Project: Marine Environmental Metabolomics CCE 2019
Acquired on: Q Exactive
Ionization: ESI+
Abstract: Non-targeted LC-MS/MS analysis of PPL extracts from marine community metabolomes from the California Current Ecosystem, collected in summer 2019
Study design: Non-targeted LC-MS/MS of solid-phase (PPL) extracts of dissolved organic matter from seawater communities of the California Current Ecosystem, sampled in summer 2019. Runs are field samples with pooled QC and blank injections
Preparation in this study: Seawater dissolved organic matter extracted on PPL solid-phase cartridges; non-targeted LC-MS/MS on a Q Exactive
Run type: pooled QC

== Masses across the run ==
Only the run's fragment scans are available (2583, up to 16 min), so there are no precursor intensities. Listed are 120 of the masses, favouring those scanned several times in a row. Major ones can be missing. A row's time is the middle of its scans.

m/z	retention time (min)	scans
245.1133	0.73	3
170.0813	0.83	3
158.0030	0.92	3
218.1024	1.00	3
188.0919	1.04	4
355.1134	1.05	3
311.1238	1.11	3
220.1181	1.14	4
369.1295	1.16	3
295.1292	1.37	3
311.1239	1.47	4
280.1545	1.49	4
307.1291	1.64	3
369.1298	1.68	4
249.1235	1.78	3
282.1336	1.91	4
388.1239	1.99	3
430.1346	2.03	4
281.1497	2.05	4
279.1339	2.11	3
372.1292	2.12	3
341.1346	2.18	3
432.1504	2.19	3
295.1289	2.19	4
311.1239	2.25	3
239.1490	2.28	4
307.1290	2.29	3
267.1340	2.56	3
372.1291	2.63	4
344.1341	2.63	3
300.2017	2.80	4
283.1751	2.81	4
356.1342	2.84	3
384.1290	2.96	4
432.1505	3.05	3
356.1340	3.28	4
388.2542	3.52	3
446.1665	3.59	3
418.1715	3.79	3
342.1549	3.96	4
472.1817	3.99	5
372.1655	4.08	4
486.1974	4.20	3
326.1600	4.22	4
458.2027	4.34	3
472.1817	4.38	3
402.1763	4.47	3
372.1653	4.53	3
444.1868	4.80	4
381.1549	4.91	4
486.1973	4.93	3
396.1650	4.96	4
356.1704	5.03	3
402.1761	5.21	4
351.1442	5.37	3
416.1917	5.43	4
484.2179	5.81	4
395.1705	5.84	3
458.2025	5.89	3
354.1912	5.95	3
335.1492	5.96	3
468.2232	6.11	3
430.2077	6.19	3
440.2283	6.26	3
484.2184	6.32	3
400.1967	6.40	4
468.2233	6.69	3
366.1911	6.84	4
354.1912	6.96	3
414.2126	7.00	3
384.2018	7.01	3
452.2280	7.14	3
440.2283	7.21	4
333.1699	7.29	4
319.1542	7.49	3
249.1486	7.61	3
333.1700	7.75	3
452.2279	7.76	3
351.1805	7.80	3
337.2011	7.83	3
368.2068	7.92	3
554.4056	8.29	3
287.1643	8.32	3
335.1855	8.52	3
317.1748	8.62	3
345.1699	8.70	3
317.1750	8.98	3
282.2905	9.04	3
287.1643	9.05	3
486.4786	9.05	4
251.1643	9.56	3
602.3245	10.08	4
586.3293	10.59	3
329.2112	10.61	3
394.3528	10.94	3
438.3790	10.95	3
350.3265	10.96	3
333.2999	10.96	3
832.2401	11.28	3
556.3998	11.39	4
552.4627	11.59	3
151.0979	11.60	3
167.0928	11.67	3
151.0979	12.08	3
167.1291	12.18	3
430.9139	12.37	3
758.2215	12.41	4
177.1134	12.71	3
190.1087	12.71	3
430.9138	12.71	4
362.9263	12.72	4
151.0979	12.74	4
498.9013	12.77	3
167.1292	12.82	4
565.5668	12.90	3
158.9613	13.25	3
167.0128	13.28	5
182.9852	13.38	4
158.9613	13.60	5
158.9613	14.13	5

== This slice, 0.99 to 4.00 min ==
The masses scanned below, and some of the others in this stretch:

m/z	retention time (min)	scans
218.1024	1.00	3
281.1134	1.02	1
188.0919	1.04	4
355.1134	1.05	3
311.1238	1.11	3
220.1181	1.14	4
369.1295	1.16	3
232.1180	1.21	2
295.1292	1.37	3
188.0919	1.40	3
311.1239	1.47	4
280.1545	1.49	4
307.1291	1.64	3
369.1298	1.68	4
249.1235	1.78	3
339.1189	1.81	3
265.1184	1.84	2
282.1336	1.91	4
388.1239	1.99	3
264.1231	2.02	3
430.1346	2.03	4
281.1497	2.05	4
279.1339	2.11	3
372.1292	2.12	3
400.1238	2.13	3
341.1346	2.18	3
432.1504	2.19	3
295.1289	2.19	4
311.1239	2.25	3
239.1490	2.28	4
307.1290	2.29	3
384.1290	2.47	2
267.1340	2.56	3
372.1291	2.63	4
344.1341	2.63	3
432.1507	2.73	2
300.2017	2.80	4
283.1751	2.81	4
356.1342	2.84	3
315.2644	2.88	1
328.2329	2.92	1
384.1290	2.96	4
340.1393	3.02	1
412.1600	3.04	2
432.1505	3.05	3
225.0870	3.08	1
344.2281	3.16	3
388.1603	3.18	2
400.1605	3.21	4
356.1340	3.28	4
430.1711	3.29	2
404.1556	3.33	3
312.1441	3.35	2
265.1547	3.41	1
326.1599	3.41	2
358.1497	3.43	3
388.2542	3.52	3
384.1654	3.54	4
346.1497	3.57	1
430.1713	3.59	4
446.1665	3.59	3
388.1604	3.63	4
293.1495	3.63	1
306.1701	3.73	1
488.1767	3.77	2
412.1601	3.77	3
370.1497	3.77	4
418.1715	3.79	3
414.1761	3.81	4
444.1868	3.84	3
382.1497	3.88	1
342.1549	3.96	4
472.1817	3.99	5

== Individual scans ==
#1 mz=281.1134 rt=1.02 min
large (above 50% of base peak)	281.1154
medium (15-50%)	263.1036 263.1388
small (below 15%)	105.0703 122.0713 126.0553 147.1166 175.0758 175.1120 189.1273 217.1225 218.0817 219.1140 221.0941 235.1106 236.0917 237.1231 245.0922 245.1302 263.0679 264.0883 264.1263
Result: Composition C13H17N2O5+; not identified further.
Assigned peaks:
- 281.1154 C13H17N2O5+ precursor
- 264.0883 C13H14NO5+ (NH3 lost)
- 263.1036 C13H15N2O4+ (H2O lost)
- 245.0922 C13H13N2O3+ (2 H2O lost)
- 236.0917 C12H14NO4+ (CH3NO lost)
- 219.1140 C12H15N2O2+ (CH2O3 lost)
- 218.0817 C12H12NO3+ (CH5NO2 lost)
- 175.1120 C12H15O+ (CH2N2O4 lost)
- 175.0758 C11H11O2+ (C2H6N2O3 lost)
- 147.1166 C11H15+ (C2H2N2O5 lost)
- 126.0553 C6H8NO2+ (C7H9NO3 lost)
- 105.0703 C8H9+ (C5H8N2O5 lost)

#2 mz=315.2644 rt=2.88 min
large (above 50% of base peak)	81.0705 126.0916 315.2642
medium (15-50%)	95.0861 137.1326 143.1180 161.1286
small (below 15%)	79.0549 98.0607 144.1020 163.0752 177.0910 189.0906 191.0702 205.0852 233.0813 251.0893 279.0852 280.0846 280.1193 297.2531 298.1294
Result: Composition C17H35N2O3+; not identified further.
Assigned peaks:
- 315.2642 C17H35N2O3+ precursor
- 161.1286 C7H17N2O2+ (C10H18O lost)
- 144.1020 C7H14NO2+ (C10H21NO lost)
- 143.1180 C7H15N2O+ (C10H20O2 lost)
- 137.1326 C10H17+ (C7H18N2O3 lost)
- 126.0916 C7H12NO+ (C10H23NO2 lost)
- 98.0607 C5H8NO+
- 95.0861 C7H11+
- 81.0705 C6H9+
- 79.0549 C6H7+

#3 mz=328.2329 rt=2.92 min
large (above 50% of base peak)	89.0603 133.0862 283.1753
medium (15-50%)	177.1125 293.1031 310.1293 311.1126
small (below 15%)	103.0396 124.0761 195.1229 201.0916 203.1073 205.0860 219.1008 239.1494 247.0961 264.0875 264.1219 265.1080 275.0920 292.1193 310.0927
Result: Likely formula C14H30O7 ([M+NH4]+, ion C14H34NO7+). Likely class: Organooxygen compounds.
Assigned peaks:
- 283.1753 C12H27O7+ (C2H7N lost)
- 239.1494 C10H23O6+ (C4H11NO lost)
- 195.1229 C8H19O5+ (C6H15NO2 lost)
- 177.1125 C8H17O4+
- 103.0396 C4H7O3+
- 89.0603 C4H9O2+

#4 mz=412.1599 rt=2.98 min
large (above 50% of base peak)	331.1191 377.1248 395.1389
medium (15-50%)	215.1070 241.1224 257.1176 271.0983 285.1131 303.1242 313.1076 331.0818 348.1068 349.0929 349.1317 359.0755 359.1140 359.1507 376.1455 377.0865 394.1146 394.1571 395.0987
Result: Likely formula C19H22O9 ([M+NH4]+, ion C19H26NO9+).
Assigned peaks:
- 377.1248 C19H21O8+ (H2O + NH3 lost)
- 359.1140 C19H19O7+ (2 H2O + NH3 lost)
- 349.0929 C17H17O8+
- 331.1191 C18H19O6+
- 331.0818 C17H15O7+
- 313.1076 C18H17O5+
- 303.1242 C17H19O5+ (C2H7NO4 lost)
- 285.1131 C17H17O4+
- 271.0983 C16H15O4+
- 257.1176 C16H17O3+ (C3H9NO6 lost)
- 241.1224 C16H17O2+ (C3H9NO7 lost)
- 215.1070 C14H15O2+ (C5H11NO7 lost)

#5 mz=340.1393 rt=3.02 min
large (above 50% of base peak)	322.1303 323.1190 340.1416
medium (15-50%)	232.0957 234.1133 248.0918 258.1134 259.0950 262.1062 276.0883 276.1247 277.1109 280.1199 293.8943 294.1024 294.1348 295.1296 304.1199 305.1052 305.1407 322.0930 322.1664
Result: Composition C16H22NO7+; not identified further.
Assigned peaks:
- 340.1416 C16H22NO7+ precursor
- 322.1303 C16H20NO6+ (H2O lost)
- 304.1199 C16H18NO5+ (2 H2O lost)
- 294.1348 C15H20NO5+ (CH2O2 lost)
- 280.1199 C14H18NO5+ (C2H4O2 lost)
- 276.1247 C15H18NO4+ (CH2O2 + H2O lost)
- 276.0883 C14H14NO5+
- 258.1134 C15H16NO3+
- 248.0918 C13H14NO4+ (C3H8O3 lost)
- 234.1133 C13H16NO3+ (C3H6O4 lost)

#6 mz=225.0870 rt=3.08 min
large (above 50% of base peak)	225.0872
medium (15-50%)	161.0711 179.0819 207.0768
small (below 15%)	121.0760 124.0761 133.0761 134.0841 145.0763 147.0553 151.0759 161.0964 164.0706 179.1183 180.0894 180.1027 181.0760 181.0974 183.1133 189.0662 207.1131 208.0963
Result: Likely formula C10H12N2O4 ([M+H]+, ion C10H13N2O4+).
Assigned peaks:
- 225.0872 C10H13N2O4+ precursor
- 207.0768 C10H11N2O3+ (H2O lost)
- 189.0662 C10H9N2O2+ (2 H2O lost)
- 180.0894 C9H12N2O2+•
- 179.0819 C9H11N2O2+ (CH2O2 lost)
- 164.0706 C9H10NO2+ (CH3NO2 lost)
- 161.0711 C9H9N2O+ (CH2O2 + H2O lost)
- 147.0553 C8H7N2O+ (C2H6O3 lost)
- 145.0763 C9H9N2+ (CH4O4 lost)
- 133.0761 C8H9N2+ (C2H4O4 lost)

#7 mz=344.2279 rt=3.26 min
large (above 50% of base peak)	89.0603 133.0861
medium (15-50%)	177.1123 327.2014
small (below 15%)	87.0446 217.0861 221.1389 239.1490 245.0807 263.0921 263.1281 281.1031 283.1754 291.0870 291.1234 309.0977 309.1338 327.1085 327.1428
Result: [M+NH4]+ of C14H30O8: heptaethylene glycol, OCCOCCOCCOCCOCCOCCOCCO, or an isomer much like it.
Ranked candidates for C14H30O8 [M+NH4]+:
- heptaethylene glycol, OCCOCCOCCOCCOCCOCCOCCO 15%
- other 85%
Assigned peaks:
- 177.1123 C8H17O4+
- 89.0603 C4H9O2+

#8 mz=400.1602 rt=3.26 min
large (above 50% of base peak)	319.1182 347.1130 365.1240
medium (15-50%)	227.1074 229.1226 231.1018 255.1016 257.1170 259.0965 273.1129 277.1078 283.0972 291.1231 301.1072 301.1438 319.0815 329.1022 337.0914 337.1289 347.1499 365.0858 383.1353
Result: Likely formula C18H22O9 ([M+NH4]+, ion C18H26NO9+).
Assigned peaks:
- 383.1353 C18H23O9+ (NH3 lost)
- 365.1240 C18H21O8+ (H2O + NH3 lost)
- 347.1130 C18H19O7+ (2 H2O + NH3 lost)
- 337.1289 C17H21O7+ (CH5NO2 lost)
- 329.1022 C18H17O6+
- 319.1182 C17H19O6+
- 319.0815 C16H15O7+
- 301.1072 C17H17O5+
- 291.1231 C16H19O5+ (C2H7NO4 lost)
- 283.0972 C17H15O4+
- 277.1078 C15H17O5+ (C3H9NO4 lost)
- 273.1129 C16H17O4+
- 255.1016 C16H15O3+
- 231.1018 C14H15O3+ (C4H11NO6 lost)
- 229.1226 C15H17O2+ (C3H9NO7 lost)
- 227.1074 C15H15O2+

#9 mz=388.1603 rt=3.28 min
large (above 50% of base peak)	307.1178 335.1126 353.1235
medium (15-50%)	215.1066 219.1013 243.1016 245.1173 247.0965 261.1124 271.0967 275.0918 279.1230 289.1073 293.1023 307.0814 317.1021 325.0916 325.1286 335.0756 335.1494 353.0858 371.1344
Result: Likely formula C17H22O9 ([M+NH4]+, ion C17H26NO9+). Likely class: Prenol lipids.
Assigned peaks:
- 371.1344 C17H23O9+ (NH3 lost)
- 353.1235 C17H21O8+ (H2O + NH3 lost)
- 325.1286 C16H21O7+ (CH5NO2 lost)
- 317.1021 C17H17O6+
- 307.1178 C16H19O6+
- 307.0814 C15H15O7+
- 293.1023 C15H17O6+
- 289.1073 C16H17O5+
- 279.1230 C15H19O5+ (C2H7NO4 lost)
- 275.0918 C15H15O5+
- 271.0967 C16H15O4+
- 261.1124 C15H17O4+
- 245.1173 C15H17O3+
- 243.1016 C15H15O3+
- 215.1066 C14H15O2+

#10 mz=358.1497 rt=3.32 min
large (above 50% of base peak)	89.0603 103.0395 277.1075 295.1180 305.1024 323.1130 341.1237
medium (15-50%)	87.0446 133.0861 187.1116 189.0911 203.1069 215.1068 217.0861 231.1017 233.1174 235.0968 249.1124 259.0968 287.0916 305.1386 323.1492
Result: Composition C16H24NO8+; not identified further.
Assigned peaks:
- 341.1237 C16H21O8+ (NH3 lost)
- 323.1130 C16H19O7+ (H2O + NH3 lost)
- 305.1024 C16H17O6+ (2 H2O + NH3 lost)
- 295.1180 C15H19O6+ (CH5NO2 lost)
- 287.0916 C16H15O5+
- 277.1075 C15H17O5+
- 259.0968 C15H15O4+
- 249.1124 C14H17O4+ (C2H7NO4 lost)
- 235.0968 C13H15O4+ (C3H9NO4 lost)
- 233.1174 C14H17O3+ (C2H7NO5 lost)
- 231.1017 C14H15O3+
- 217.0861 C13H13O3+
- 215.1068 C14H15O2+
- 203.1069 C13H15O2+ (C3H9NO6 lost)
- 189.0911 C12H13O2+ (C4H11NO6 lost)
- 187.1116 C13H15O+ (C3H9NO7 lost)
- 103.0395 C4H7O3+
- 89.0603 C4H9O2+
- 87.0446 C4H7O2+

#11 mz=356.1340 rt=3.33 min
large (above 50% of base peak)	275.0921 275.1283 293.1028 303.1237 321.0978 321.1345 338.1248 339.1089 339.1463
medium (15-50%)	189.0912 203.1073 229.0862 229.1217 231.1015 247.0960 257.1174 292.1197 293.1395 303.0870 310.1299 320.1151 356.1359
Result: Composition C16H22NO8+; not identified further.
Assigned peaks:
- 356.1359 C16H22NO8+ precursor
- 339.1089 C16H19O8+ (NH3 lost)
- 338.1248 C16H20NO7+ (H2O lost)
- 321.0978 C16H17O7+ (H2O + NH3 lost)
- 320.1151 C16H18NO6+ (2 H2O lost)
- 310.1299 C15H20NO6+ (CH2O2 lost)
- 303.0870 C16H15O6+ (2 H2O + NH3 lost)
- 293.1028 C15H17O6+ (CH5NO2 lost)
- 292.1197 C15H18NO5+ (CH2O2 + H2O lost)
- 275.0921 C15H15O5+
- 231.1015 C14H15O3+ (C2H7NO5 lost)
- 229.0862 C14H13O3+
- 203.1073 C13H15O2+ (C3H7NO6 lost)
- 189.0912 C12H13O2+ (C4H9NO6 lost)

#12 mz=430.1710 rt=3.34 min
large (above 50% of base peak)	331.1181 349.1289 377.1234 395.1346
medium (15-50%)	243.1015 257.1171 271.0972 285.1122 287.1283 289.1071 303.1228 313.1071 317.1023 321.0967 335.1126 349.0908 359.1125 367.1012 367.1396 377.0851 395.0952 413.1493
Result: Likely formula C19H24O10 ([M+NH4]+, ion C19H28NO10+).
Assigned peaks:
- 395.1346 C19H23O9+ (H2O + NH3 lost)
- 377.1234 C19H21O8+ (2 H2O + NH3 lost)
- 367.1396 C18H23O8+ (CH5NO2 lost)
- 349.1289 C18H21O7+
- 335.1126 C17H19O7+
- 331.1181 C18H19O6+
- 317.1023 C17H17O6+
- 303.1228 C17H19O5+
- 287.1283 C17H19O4+
- 271.0972 C16H15O4+

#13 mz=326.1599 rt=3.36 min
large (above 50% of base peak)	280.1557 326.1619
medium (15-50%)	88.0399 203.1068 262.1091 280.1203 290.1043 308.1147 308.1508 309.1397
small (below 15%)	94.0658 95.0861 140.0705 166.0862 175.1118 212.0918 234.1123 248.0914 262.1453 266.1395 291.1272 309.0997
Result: Likely formula C16H23NO6 ([M+H]+, ion C16H24NO6+).
Assigned peaks:
- 326.1619 C16H24NO6+ precursor
- 308.1508 C16H22NO5+ (H2O lost)
- 280.1557 C15H22NO4+ (CH2O2 lost)
- 266.1395 C14H20NO4+ (C2H4O2 lost)
- 262.1453 C15H20NO3+ (CH2O2 + H2O lost)
- 262.1091 C14H16NO4+
- 212.0918 C10H14NO4+ (C6H10O2 lost)
- 203.1068 C13H15O2+ (C3H9NO4 lost)
- 175.1118 C12H15O+ (C4H9NO5 lost)
- 166.0862 C9H12NO2+ (C7H12O4 lost)
- 140.0705 C7H10NO2+ (C9H14O4 lost)
- 95.0861 C7H11+
- 94.0658 C6H8N+
- 88.0399 C3H6NO2+

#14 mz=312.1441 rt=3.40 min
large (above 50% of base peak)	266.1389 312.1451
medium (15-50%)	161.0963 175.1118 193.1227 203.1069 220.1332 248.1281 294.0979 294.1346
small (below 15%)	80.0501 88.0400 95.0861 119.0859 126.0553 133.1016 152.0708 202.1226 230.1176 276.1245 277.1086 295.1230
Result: Likely formula C15H21NO6 ([M+H]+, ion C15H22NO6+).
Ranked candidates for C15H21NO6 [M+H]+:
- Domoic acid, CC(=CC=CC(C)C(=O)O)C1CNC(C(=O)O)C1CC(=O)O 11%
- other 89%
Assigned peaks:
- 312.1451 C15H22NO6+ precursor
- 294.1346 C15H20NO5+ (H2O lost)
- 277.1086 C15H17O5+ (H2O + NH3 lost)
- 276.1245 C15H18NO4+ (2 H2O lost)
- 266.1389 C14H20NO4+ (CH2O2 lost)
- 248.1281 C14H18NO3+ (CH2O2 + H2O lost)
- 230.1176 C14H16NO2+
- 220.1332 C13H18NO2+ (C2H4O4 lost)
- 203.1069 C13H15O2+ (C2H7NO4 lost)
- 202.1226 C13H16NO+ (C2H6O5 lost)
- 193.1227 C12H17O2+ (C3H5NO4 lost)
- 175.1118 C12H15O+ (C3H7NO5 lost)
- 161.0963 C11H13O+ (C4H9NO5 lost)
- 152.0708 C8H10NO2+ (C7H12O4 lost)
- 126.0553 C6H8NO2+ (C9H14O4 lost)
- 119.0859 C9H11+ (C6H11NO6 lost)
- 95.0861 C7H11+
- 88.0400 C3H6NO2+
- 80.0501 C5H6N+

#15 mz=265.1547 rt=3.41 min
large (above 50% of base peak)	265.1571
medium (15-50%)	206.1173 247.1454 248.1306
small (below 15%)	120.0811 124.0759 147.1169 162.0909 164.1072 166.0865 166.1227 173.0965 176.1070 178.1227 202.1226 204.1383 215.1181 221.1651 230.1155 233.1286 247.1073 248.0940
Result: Composition C14H21N2O3+; not identified further.
Assigned peaks:
- 265.1571 C14H21N2O3+ precursor
- 247.1454 C14H19N2O2+ (H2O lost)
- 233.1286 C13H17N2O2+ (CH4O lost)
- 221.1651 C13H21N2O+ (CO2 lost)
- 215.1181 C13H15N2O+
- 204.1383 C13H18NO+ (CH3NO2 lost)
- 202.1226 C13H16NO+ (CH5NO2 lost)
- 178.1227 C11H16NO+ (C3H5NO2 lost)
- 176.1070 C11H14NO+ (C3H7NO2 lost)
- 173.0965 C12H13O+ (C2H8N2O2 lost)
- 166.1227 C10H16NO+ (C4H5NO2 lost)
- 166.0865 C9H12NO2+ (C5H9NO lost)
- 164.1072 C10H14NO+ (C4H7NO2 lost)
- 147.1169 C11H15+ (C3H6N2O3 lost)
- 124.0759 C7H10NO+ (C7H11NO2 lost)
- 120.0811 C8H10N+ (C6H11NO3 lost)

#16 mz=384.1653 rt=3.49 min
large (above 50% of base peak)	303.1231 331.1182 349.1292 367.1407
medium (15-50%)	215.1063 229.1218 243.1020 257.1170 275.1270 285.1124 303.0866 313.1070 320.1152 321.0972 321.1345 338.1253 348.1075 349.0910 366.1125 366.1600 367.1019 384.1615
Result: Composition C18H26NO8+; not identified further.
Assigned peaks:
- 367.1407 C18H23O8+ (NH3 lost)
- 349.1292 C18H21O7+ (H2O + NH3 lost)
- 338.1253 C16H20NO7+ (C2H6O lost)
- 331.1182 C18H19O6+ (2 H2O + NH3 lost)
- 321.1345 C17H21O6+ (CH5NO2 lost)
- 321.0972 C16H17O7+
- 320.1152 C16H18NO6+
- 303.1231 C17H19O5+
- 303.0866 C16H15O6+
- 285.1124 C17H17O4+
- 243.1020 C15H15O3+

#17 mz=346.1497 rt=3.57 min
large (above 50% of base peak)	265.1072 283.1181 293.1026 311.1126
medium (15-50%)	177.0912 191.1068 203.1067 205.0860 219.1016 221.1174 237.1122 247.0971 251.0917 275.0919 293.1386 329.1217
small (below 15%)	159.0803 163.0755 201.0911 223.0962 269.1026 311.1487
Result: Likely formula C15H20O8 ([M+NH4]+, ion C15H24NO8+).
Assigned peaks:
- 311.1126 C15H19O7+ (H2O + NH3 lost)
- 293.1026 C15H17O6+ (2 H2O + NH3 lost)
- 283.1181 C14H19O6+ (CH5NO2 lost)
- 275.0919 C15H15O5+
- 269.1026 C13H17O6+ (C2H7NO2 lost)
- 265.1072 C14H17O5+
- 251.0917 C13H15O5+
- 247.0971 C14H15O4+
- 237.1122 C13H17O4+ (C2H7NO4 lost)
- 221.1174 C13H17O3+ (C2H7NO5 lost)
- 219.1016 C13H15O3+
- 205.0860 C12H13O3+
- 203.1067 C13H15O2+
- 201.0911 C13H13O2+
- 191.1068 C12H15O2+ (C3H9NO6 lost)
- 177.0912 C11H13O2+ (C4H11NO6 lost)
- 163.0755 C10H11O2+ (C5H13NO6 lost)
- 159.0803 C11H11O+

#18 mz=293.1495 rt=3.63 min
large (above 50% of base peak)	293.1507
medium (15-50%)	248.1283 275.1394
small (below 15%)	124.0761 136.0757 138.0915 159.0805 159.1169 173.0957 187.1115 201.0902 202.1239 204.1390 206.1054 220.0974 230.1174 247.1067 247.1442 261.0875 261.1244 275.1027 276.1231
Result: Likely formula C15H20N2O4 ([M+H]+, ion C15H21N2O4+).
Ranked candidates for C15H20N2O4 [M+H]+:
- Bripiodionen, CC(C)C1OC(=C2C(=O)C(CC(N)=O)N=C2O)C=CC1C 6%
- Epiderstatin, CC1CC(C)C(O)=NC1=CC(=O)CC1CC(=O)N=C(O)C1 5%
- other 89%
Assigned peaks:
- 293.1507 C15H21N2O4+ precursor
- 275.1394 C15H19N2O3+ (H2O lost)
- 261.1244 C14H17N2O3+ (CH4O lost)
- 248.1283 C14H18NO3+ (CH3NO lost)
- 247.1442 C14H19N2O2+ (CH2O2 lost)
- 220.0974 C12H14NO3+ (C3H7NO lost)
- 206.1054 C11H14N2O2+•
- 204.1390 C13H18NO+ (C2H3NO3 lost)
- 202.1239 C13H16NO+ (C2H5NO3 lost)
- 187.1115 C13H15O+ (C2H6N2O3 lost)
- 159.1169 C12H15+ (C3H6N2O4 lost)
- 159.0805 C11H11O+ (C4H10N2O3 lost)
- 138.0915 C8H12NO+ (C7H9NO3 lost)
- 136.0757 C8H10NO+ (C7H11NO3 lost)
- 124.0761 C7H10NO+ (C8H11NO3 lost)

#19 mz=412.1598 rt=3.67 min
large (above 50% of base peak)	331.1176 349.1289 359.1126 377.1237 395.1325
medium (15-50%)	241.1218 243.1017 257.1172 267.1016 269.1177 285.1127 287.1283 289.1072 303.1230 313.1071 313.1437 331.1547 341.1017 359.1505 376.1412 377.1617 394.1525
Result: Composition C19H26NO9+; not identified further.
Assigned peaks:
- 394.1525 C19H24NO8+ (H2O lost)
- 377.1237 C19H21O8+ (H2O + NH3 lost)
- 376.1412 C19H22NO7+ (2 H2O lost)
- 359.1126 C19H19O7+ (2 H2O + NH3 lost)
- 349.1289 C18H21O7+ (CH5NO2 lost)
- 303.1230 C17H19O5+ (C2H7NO4 lost)
- 289.1072 C16H17O5+ (C3H9NO4 lost)
- 287.1283 C17H19O4+ (C2H7NO5 lost)
- 285.1127 C17H17O4+
- 269.1177 C17H17O3+
- 243.1017 C15H15O3+ (C4H11NO6 lost)

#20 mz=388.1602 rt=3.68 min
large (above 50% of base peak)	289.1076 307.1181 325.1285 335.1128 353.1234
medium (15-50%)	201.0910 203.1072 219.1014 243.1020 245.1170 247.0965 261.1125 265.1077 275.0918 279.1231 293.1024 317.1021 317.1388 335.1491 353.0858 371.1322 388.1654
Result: Likely formula C17H22O9 ([M+NH4]+, ion C17H26NO9+). Likely class: Prenol lipids.
Assigned peaks:
- 388.1654 C17H26NO9+ precursor
- 353.1234 C17H21O8+ (H2O + NH3 lost)
- 335.1128 C17H19O7+ (2 H2O + NH3 lost)
- 325.1285 C16H21O7+ (CH5NO2 lost)
- 317.1021 C17H17O6+
- 307.1181 C16H19O6+
- 293.1024 C15H17O6+
- 289.1076 C16H17O5+
- 279.1231 C15H19O5+ (C2H7NO4 lost)
- 275.0918 C15H15O5+
- 265.1077 C14H17O5+ (C3H9NO4 lost)
- 261.1125 C15H17O4+
- 243.1020 C15H15O3+
- 203.1072 C13H15O2+ (C4H11NO7 lost)
- 201.0910 C13H13O2+

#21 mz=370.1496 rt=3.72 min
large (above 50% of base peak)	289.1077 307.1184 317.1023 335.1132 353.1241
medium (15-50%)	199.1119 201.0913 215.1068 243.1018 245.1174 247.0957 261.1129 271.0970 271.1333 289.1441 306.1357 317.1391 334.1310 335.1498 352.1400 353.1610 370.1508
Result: Composition C17H24NO8+; not identified further.
Assigned peaks:
- 370.1508 C17H24NO8+ precursor
- 353.1241 C17H21O8+ (NH3 lost)
- 352.1400 C17H22NO7+ (H2O lost)
- 335.1132 C17H19O7+ (H2O + NH3 lost)
- 334.1310 C17H20NO6+ (2 H2O lost)
- 317.1023 C17H17O6+ (2 H2O + NH3 lost)
- 307.1184 C16H19O6+ (CH5NO2 lost)
- 306.1357 C16H20NO5+ (CH2O2 + H2O lost)
- 289.1077 C16H17O5+
- 271.0970 C16H15O4+
- 261.1129 C15H17O4+ (C2H7NO4 lost)
- 245.1174 C15H17O3+ (C2H7NO5 lost)
- 243.1018 C15H15O3+
- 215.1068 C14H15O2+ (C3H9NO6 lost)
- 201.0913 C13H13O2+ (C4H11NO6 lost)
- 199.1119 C14H15O+ (C3H9NO7 lost)

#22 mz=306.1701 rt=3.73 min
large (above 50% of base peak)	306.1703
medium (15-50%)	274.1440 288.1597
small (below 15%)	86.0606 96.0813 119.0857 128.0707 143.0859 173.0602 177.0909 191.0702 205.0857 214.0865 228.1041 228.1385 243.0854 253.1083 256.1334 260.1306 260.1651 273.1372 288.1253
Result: Likely formula C17H23NO4 ([M+H]+, ion C17H24NO4+).
Assigned peaks:
- 306.1703 C17H24NO4+ precursor
- 288.1597 C17H22NO3+ (H2O lost)
- 274.1440 C16H20NO3+ (CH4O lost)
- 260.1651 C16H22NO2+ (CH2O2 lost)
- 256.1334 C16H18NO2+
- 228.1385 C15H18NO+ (C2H6O3 lost)
- 191.0702 C11H11O3+ (C6H13NO lost)
- 177.0909 C11H13O2+ (C6H11NO2 lost)
- 173.0602 C11H9O2+ (C6H15NO2 lost)
- 143.0859 C11H11+ (C6H13NO4 lost)
- 128.0707 C6H10NO2+ (C11H14O2 lost)
- 119.0857 C9H11+ (C8H13NO4 lost)
- 96.0813 C6H10N+
- 86.0606 C4H8NO+

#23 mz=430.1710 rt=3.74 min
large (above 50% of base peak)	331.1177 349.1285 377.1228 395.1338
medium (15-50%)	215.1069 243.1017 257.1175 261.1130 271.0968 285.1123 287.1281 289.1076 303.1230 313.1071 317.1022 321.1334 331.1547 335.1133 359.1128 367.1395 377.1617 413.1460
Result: Likely formula C19H24O10 ([M+NH4]+, ion C19H28NO10+).
Assigned peaks:
- 413.1460 C19H25O10+ (NH3 lost)
- 395.1338 C19H23O9+ (H2O + NH3 lost)
- 367.1395 C18H23O8+ (CH5NO2 lost)
- 359.1128 C19H19O7+
- 349.1285 C18H21O7+
- 335.1133 C17H19O7+
- 331.1177 C18H19O6+
- 321.1334 C17H21O6+ (C2H7NO4 lost)
- 317.1022 C17H17O6+
- 303.1230 C17H19O5+
- 289.1076 C16H17O5+
- 287.1281 C17H19O4+
- 285.1123 C17H17O4+
- 271.0968 C16H15O4+
- 261.1130 C15H17O4+ (C4H11NO6 lost)
- 257.1175 C16H17O3+
- 215.1069 C14H15O2+

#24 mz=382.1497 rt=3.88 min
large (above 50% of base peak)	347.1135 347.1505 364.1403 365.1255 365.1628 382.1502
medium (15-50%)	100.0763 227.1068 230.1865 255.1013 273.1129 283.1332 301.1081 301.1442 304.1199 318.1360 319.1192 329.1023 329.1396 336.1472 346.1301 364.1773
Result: Composition C18H24NO8+; not identified further.
Assigned peaks:
- 382.1502 C18H24NO8+ precursor
- 365.1255 C18H21O8+ (NH3 lost)
- 364.1403 C18H22NO7+ (H2O lost)
- 347.1135 C18H19O7+ (H2O + NH3 lost)
- 346.1301 C18H20NO6+ (2 H2O lost)
- 329.1023 C18H17O6+ (2 H2O + NH3 lost)
- 319.1192 C17H19O6+ (CH5NO2 lost)
- 318.1360 C17H20NO5+ (CH2O2 + H2O lost)
- 304.1199 C16H18NO5+ (C2H6O3 lost)
- 301.1081 C17H17O5+
- 273.1129 C16H17O4+ (C2H7NO4 lost)
- 227.1068 C15H15O2+ (C3H9NO6 lost)

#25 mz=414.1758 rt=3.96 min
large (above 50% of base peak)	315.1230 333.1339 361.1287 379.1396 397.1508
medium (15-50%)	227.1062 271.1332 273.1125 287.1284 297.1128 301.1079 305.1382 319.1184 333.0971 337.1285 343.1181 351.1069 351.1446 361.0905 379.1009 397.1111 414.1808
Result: Likely formula C19H24O9 ([M+NH4]+, ion C19H28NO9+).
Assigned peaks:
- 414.1808 C19H28NO9+ precursor
- 397.1508 C19H25O9+ (NH3 lost)
- 379.1396 C19H23O8+ (H2O + NH3 lost)
- 361.1287 C19H21O7+ (2 H2O + NH3 lost)
- 351.1446 C18H23O7+ (CH5NO2 lost)
- 343.1181 C19H19O6+
- 337.1285 C17H21O7+ (C2H7NO2 lost)
- 333.1339 C18H21O6+
- 333.0971 C17H17O7+
- 319.1184 C17H19O6+
- 315.1230 C18H19O5+
- 301.1079 C17H17O5+
- 297.1128 C18H17O4+
- 287.1284 C17H19O4+
- 273.1125 C16H17O4+
- 271.1332 C17H19O3+

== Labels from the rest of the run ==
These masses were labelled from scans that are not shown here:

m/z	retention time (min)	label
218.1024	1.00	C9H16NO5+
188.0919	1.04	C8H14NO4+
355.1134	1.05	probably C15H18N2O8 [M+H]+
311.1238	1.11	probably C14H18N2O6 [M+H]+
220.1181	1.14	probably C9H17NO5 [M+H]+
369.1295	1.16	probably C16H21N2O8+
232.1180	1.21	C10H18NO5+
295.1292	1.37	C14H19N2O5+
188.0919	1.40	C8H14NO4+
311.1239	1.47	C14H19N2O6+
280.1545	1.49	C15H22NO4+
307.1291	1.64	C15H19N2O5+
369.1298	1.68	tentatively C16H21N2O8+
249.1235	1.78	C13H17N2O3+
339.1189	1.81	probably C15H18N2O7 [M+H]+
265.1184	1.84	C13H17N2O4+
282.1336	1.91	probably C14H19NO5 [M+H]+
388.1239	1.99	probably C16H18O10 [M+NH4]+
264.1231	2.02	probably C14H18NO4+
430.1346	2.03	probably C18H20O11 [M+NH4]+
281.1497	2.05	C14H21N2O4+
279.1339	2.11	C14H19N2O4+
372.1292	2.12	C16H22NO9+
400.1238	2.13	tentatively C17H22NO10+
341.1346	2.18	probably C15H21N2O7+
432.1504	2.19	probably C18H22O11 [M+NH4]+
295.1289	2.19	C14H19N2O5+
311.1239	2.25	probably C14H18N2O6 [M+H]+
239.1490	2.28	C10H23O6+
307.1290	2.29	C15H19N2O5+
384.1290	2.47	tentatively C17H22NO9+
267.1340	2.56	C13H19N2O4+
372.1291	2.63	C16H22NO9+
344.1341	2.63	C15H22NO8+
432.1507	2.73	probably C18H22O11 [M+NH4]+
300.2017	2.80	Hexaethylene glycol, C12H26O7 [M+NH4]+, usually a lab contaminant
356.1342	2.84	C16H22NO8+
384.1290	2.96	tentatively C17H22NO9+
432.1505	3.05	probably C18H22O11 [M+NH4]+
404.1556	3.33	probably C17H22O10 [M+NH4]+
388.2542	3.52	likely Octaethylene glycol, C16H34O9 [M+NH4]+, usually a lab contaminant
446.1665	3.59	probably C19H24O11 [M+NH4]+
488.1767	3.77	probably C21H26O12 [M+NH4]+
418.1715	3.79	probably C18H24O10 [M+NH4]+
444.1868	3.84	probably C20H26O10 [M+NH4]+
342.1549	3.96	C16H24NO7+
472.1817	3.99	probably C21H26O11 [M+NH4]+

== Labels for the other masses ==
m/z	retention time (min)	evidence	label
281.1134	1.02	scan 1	C13H17N2O5+
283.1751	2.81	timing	probably [M+H]+ of the molecule that gives 300.2017 (Hexaethylene glycol), usually a lab contaminant
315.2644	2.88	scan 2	C17H35N2O3+
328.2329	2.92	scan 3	probably C14H30O7 [M+NH4]+
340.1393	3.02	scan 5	C16H22NO7+
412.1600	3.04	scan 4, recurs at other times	probably C19H22O9 [M+NH4]+ (perhaps background, or a peak's tail)
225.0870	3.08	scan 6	probably C10H12N2O4 [M+H]+
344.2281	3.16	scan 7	heptaethylene glycol or an isomer, C14H30O8 [M+NH4]+, usually a lab contaminant
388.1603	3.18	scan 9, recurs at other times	probably C17H22O9 [M+NH4]+ (perhaps background, or a peak's tail)
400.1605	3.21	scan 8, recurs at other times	probably C18H22O9 [M+NH4]+ (perhaps background, or a peak's tail)
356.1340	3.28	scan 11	C16H22NO8+
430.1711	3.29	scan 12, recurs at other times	probably C19H24O10 [M+NH4]+ (perhaps background, or a peak's tail)
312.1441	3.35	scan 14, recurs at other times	probably C15H21NO6 [M+H]+ (perhaps background, or a peak's tail)
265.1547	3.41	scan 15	C14H21N2O3+
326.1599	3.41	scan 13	probably C16H23NO6 [M+H]+
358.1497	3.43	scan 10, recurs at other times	C16H24NO8+ (perhaps background, or a peak's tail)
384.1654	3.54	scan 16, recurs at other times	C18H26NO8+ (perhaps background, or a peak's tail)
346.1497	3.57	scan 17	probably C15H20O8 [M+NH4]+
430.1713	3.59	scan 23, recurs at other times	probably C19H24O10 [M+NH4]+ (perhaps background, or a peak's tail)
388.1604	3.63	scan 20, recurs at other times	probably C17H22O9 [M+NH4]+ (perhaps background, or a peak's tail)
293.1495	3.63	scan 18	probably C15H20N2O4 [M+H]+
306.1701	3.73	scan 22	probably C17H23NO4 [M+H]+
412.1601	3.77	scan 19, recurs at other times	C19H26NO9+ (perhaps background, or a peak's tail)
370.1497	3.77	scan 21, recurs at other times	C17H24NO8+ (perhaps background, or a peak's tail)
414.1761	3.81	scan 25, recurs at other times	probably C19H24O9 [M+NH4]+ (perhaps background, or a peak's tail)
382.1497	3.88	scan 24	C18H24NO8+

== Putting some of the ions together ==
- At 2.80 min, 2 masses probably come from one molecule, Hexaethylene glycol (C12H26O7), usually a lab contaminant: 300.2017 [M+NH4]+ and 283.1751 [M+H]+.